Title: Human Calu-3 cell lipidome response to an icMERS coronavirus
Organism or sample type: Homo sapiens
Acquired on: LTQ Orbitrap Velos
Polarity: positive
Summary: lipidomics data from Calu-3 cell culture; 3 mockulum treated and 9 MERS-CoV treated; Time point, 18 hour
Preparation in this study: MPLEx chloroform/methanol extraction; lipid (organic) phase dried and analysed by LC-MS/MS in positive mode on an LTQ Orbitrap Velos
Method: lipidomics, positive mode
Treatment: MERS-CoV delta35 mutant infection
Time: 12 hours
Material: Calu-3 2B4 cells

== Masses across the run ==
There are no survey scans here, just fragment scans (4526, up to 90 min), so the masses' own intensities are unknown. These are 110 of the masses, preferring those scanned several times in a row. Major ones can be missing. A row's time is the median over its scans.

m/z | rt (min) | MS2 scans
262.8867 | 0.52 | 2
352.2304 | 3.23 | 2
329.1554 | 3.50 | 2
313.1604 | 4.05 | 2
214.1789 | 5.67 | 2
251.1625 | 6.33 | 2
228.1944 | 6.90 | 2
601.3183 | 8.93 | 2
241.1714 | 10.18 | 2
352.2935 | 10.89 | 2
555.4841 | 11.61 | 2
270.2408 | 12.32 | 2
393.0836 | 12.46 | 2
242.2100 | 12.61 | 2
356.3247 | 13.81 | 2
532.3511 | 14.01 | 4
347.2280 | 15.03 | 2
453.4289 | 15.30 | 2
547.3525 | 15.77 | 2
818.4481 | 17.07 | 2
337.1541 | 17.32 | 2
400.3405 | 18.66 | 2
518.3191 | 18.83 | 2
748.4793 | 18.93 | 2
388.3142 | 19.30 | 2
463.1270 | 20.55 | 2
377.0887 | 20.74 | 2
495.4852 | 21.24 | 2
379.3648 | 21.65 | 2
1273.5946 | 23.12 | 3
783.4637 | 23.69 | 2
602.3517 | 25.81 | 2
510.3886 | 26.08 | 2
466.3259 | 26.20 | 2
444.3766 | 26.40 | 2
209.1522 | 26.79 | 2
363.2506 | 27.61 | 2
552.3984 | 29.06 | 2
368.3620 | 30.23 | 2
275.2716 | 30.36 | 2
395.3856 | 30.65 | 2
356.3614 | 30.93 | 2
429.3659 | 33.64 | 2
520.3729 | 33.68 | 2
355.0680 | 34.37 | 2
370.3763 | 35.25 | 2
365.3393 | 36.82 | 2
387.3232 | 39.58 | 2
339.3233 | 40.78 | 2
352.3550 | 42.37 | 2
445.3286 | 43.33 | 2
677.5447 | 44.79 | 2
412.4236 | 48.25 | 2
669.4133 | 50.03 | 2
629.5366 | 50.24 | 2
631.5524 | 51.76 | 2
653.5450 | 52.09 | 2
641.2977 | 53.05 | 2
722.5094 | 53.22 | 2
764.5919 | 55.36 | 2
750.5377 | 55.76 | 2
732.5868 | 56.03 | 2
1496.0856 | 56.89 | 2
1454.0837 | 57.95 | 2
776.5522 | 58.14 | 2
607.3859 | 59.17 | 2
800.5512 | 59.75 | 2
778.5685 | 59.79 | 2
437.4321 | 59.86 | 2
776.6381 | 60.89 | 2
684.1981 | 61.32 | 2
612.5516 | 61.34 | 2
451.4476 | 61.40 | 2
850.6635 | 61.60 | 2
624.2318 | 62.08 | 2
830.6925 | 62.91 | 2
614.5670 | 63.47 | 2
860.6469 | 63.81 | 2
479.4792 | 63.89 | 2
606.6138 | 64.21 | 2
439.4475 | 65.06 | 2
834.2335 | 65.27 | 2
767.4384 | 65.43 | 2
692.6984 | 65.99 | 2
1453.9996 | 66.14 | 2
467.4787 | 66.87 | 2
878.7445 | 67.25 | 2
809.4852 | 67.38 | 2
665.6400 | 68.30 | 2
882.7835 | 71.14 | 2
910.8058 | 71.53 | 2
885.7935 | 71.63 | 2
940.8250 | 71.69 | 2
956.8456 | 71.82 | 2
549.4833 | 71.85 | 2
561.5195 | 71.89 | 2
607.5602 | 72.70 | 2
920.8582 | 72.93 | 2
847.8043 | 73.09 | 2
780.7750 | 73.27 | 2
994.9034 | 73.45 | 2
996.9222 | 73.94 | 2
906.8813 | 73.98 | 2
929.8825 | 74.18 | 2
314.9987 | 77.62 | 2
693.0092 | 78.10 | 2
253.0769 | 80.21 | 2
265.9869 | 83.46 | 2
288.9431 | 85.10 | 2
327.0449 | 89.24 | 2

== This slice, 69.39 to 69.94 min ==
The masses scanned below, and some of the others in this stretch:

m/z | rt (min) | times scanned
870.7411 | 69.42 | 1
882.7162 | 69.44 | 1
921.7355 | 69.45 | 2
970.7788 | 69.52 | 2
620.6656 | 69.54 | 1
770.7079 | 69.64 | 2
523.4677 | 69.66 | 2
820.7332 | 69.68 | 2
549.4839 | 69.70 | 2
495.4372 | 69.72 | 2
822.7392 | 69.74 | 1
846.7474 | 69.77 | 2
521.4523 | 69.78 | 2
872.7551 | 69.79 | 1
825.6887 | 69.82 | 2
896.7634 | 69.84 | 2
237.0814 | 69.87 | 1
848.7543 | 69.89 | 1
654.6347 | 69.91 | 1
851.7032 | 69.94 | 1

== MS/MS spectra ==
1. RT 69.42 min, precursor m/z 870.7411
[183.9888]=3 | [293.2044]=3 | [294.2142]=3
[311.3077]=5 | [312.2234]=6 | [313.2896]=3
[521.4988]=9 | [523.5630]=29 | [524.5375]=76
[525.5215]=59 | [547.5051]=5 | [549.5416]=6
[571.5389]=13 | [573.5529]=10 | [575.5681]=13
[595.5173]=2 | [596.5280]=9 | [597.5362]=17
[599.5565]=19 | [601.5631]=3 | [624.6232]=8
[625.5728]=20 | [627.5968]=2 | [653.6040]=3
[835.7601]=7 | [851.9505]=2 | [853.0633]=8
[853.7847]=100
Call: Tentative composition C55H98NO6+. What was isolated is the M+2 isotope of that ion.

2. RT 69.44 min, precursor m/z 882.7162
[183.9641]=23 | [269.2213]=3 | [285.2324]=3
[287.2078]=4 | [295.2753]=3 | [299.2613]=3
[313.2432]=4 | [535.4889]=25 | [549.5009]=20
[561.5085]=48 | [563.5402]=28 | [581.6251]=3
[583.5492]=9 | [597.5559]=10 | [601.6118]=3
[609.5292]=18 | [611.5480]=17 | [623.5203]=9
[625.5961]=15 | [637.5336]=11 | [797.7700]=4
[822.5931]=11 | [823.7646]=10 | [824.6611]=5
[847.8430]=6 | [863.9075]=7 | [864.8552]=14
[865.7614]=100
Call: Tentative composition C52H99NO7P+. What was isolated is the M+2 isotope of that ion.

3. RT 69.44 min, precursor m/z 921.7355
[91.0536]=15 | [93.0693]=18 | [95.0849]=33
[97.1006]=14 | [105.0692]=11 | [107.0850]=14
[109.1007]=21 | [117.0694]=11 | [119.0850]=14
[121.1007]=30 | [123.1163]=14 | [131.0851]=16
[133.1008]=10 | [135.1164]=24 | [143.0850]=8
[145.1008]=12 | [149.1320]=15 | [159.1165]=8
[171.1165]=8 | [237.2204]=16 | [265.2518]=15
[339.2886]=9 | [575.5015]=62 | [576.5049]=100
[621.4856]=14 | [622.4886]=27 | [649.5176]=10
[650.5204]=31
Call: Tentative composition C54H102N2O7P+. Another ion of the same compound would help confirm this.

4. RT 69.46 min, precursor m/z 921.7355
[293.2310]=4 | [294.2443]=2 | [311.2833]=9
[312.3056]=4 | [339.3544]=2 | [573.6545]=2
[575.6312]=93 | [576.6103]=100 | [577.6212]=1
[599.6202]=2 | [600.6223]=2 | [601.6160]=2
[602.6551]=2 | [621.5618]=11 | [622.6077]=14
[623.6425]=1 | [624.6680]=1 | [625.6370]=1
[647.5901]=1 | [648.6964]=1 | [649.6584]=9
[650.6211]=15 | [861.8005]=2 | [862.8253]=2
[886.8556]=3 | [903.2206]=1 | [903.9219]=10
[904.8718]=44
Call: Tentative composition C54H102N2O7P+. Another ion of the same compound would help confirm this.

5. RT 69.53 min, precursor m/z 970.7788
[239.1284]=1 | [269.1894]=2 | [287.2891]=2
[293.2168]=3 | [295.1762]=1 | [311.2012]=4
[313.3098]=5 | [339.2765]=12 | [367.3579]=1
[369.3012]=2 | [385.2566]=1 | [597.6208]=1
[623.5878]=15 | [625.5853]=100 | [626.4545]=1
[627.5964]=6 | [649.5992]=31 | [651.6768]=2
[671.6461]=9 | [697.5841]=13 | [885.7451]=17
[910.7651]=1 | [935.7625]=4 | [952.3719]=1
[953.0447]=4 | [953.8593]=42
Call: Tentative composition C63H104NO6+.

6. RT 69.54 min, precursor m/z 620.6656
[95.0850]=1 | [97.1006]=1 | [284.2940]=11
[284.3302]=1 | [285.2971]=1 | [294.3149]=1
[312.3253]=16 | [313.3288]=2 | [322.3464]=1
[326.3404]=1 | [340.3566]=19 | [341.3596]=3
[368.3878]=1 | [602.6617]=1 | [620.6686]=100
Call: Fragments: 368.3878 C24H50NO+, 340.3566 C22H46NO+, 312.3253 C20H42NO+, 284.2940 C18H38NO+, 97.1006 C7H13+. Tentative composition C42H86NO+.

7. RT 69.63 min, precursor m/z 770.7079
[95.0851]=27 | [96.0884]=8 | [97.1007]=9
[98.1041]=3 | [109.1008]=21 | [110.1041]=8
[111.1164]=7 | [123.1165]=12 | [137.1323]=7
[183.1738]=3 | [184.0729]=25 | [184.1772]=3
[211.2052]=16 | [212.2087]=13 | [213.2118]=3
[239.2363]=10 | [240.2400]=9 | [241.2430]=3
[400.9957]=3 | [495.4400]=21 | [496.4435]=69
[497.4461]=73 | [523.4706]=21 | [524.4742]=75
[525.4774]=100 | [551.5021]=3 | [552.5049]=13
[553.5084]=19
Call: Low-mass fragments fit 137.1323 C10H17+, 123.1165 C9H15+, 109.1008 C8H13+, 97.1007 C7H13+, 95.0851 C7H11+. Formula: undetermined. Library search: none.

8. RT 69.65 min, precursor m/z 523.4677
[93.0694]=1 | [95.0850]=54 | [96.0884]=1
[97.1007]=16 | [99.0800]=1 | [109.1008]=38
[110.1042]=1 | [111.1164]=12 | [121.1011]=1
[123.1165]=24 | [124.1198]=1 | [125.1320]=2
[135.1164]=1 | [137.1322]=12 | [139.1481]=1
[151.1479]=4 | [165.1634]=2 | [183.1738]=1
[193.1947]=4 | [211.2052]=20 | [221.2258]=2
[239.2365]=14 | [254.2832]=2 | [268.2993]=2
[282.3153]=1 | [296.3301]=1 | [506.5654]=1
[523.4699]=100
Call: Tentative composition C33H63O4+.

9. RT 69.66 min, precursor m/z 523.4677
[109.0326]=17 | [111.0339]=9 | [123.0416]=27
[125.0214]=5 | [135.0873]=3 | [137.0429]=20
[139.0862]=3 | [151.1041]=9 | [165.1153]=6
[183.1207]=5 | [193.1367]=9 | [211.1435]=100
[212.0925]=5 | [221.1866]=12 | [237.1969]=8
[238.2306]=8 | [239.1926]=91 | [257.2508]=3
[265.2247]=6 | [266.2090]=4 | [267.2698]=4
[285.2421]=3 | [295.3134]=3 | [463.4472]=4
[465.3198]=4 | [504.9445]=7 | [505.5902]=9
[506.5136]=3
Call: Ion formula C33H63O4+; adduct and structure open. This scan alone may not settle the call.

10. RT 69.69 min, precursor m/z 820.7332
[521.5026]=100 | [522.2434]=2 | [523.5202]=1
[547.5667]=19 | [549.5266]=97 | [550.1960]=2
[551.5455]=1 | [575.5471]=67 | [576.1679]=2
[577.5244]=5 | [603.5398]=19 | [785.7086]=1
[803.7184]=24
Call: Ion formula C51H98NO6+; adduct and structure open. This scan alone may not settle the call.

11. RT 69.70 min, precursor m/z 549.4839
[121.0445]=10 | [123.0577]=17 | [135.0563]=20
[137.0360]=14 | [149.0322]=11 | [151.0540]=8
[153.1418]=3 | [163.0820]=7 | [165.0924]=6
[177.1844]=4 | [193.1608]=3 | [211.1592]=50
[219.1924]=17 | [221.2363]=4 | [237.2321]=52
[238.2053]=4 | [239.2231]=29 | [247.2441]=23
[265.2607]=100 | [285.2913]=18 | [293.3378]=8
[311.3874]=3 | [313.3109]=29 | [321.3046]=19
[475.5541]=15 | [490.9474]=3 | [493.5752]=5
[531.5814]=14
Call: Tentative composition C35H65O4+. This scan alone may not settle the call.

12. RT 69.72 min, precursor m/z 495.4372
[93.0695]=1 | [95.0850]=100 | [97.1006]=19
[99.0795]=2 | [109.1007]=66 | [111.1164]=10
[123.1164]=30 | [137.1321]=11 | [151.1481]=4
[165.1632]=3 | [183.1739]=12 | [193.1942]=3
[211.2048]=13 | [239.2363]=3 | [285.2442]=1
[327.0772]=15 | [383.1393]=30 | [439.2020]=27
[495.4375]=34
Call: Assigned ions: 211.2048 C14H27O+, 183.1739 C12H23O+, 123.1164 C9H15+, 109.1007 C8H13+, 97.1006 C7H13+, 95.0850 C7H11+. Tentative composition C31H59O4+.

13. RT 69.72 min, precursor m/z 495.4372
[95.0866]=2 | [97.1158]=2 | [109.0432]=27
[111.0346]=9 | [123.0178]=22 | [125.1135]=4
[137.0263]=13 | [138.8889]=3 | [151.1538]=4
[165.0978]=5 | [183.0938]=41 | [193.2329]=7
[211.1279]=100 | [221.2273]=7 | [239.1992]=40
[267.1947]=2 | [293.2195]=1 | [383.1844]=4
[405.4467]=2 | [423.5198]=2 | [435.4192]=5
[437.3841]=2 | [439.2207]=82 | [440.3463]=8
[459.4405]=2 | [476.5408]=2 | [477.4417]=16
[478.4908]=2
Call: Tentative composition C31H59O4+.

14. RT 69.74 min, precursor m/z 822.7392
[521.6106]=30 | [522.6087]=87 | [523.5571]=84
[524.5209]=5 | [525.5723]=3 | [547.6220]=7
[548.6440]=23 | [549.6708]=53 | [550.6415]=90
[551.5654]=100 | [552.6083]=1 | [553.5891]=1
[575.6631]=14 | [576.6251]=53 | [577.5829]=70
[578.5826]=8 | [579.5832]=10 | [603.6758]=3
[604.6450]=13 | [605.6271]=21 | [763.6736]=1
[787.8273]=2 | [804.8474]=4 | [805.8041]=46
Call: Tentative composition C51H98NO6+. What was isolated is the M+2 isotope of that ion.

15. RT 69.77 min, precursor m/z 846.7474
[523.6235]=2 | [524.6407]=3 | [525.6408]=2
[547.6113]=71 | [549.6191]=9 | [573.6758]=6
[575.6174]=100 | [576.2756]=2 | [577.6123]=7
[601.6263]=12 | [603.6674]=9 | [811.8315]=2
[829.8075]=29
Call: Ion formula C53H100NO6+; adduct and structure open. This scan alone may not settle the call.

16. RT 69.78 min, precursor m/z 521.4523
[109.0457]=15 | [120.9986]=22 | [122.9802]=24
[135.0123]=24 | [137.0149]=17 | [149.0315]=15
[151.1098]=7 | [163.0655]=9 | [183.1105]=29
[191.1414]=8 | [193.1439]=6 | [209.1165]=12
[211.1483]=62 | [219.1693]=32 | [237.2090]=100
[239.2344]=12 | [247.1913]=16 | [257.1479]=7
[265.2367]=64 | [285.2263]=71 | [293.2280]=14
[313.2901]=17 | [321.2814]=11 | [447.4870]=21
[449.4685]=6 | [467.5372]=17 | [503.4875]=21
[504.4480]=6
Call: Ion formula C33H61O4+; adduct and structure open. This scan alone may not settle the call.

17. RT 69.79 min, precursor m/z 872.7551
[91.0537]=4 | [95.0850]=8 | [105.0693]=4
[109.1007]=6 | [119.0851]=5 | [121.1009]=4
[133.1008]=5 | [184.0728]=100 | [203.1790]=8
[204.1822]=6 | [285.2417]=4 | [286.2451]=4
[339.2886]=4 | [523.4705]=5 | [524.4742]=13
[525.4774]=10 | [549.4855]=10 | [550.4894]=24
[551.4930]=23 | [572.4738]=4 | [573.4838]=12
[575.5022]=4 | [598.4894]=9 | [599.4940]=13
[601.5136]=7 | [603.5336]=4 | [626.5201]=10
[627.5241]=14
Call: Low-mass fragments fit 109.1007 C8H13+, 95.0850 C7H11+. Formula: undetermined. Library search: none.

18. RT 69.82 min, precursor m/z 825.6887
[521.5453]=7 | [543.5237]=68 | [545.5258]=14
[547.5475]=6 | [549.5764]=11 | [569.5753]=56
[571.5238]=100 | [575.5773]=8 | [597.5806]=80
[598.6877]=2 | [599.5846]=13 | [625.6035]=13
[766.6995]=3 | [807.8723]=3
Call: Ion formula C51H94NaO6+; adduct and structure open. This scan alone may not settle the call.

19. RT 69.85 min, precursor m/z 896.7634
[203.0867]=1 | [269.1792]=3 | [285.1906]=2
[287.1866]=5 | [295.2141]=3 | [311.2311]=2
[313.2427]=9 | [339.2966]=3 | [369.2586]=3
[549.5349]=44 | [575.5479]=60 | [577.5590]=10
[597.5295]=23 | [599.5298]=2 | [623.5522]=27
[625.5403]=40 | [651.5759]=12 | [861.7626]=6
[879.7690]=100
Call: Tentative composition C57H102NO6+.

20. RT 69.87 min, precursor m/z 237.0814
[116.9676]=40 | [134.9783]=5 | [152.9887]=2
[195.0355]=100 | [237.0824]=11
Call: Reads as inorganic or metal-containing ion.

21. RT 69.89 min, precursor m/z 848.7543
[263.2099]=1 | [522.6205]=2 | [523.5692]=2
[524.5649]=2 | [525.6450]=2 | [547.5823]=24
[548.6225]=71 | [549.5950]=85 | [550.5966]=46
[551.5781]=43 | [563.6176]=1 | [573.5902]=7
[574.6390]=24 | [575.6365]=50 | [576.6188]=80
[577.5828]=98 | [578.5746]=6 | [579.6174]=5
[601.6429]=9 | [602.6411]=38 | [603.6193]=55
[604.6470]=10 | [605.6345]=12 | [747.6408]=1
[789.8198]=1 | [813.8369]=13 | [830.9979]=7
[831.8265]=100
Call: Tentative composition C53H100NO6+. What was isolated is the M+2 isotope of that ion.

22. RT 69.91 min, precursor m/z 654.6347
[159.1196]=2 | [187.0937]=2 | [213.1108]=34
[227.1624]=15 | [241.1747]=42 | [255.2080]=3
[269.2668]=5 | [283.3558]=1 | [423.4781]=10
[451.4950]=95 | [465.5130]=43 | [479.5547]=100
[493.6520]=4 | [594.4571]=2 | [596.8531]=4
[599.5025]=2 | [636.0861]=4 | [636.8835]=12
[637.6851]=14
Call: Tentative composition C41H84NO4+.

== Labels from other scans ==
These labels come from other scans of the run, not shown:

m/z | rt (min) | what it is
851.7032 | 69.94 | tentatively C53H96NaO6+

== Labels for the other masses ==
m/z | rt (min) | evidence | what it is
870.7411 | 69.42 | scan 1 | perhaps an isotope peak of C55H98NO6+
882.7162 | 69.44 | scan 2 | perhaps an isotope peak of C52H99NO7P+
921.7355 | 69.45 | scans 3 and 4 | tentatively C54H102N2O7P+
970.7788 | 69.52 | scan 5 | tentatively C63H104NO6+
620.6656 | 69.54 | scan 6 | tentatively C42H86NO+
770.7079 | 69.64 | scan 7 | unassigned
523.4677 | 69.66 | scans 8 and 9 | tentatively C33H63O4+
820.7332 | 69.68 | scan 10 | probably C51H98NO6+
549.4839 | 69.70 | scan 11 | tentatively C35H65O4+
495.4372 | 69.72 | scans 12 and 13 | tentatively C31H59O4+
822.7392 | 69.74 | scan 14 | perhaps an isotope peak of C51H98NO6+
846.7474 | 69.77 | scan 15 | probably C53H100NO6+
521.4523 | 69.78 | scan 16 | probably C33H61O4+
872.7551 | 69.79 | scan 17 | unassigned
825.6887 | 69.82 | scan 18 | probably C51H94NaO6+
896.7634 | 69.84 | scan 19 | tentatively C57H102NO6+
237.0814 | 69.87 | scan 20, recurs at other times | probably an inorganic or metal-containing ion (perhaps background, or a peak's tail)
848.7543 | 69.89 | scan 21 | perhaps an isotope peak of C53H100NO6+
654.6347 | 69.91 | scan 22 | tentatively C41H84NO4+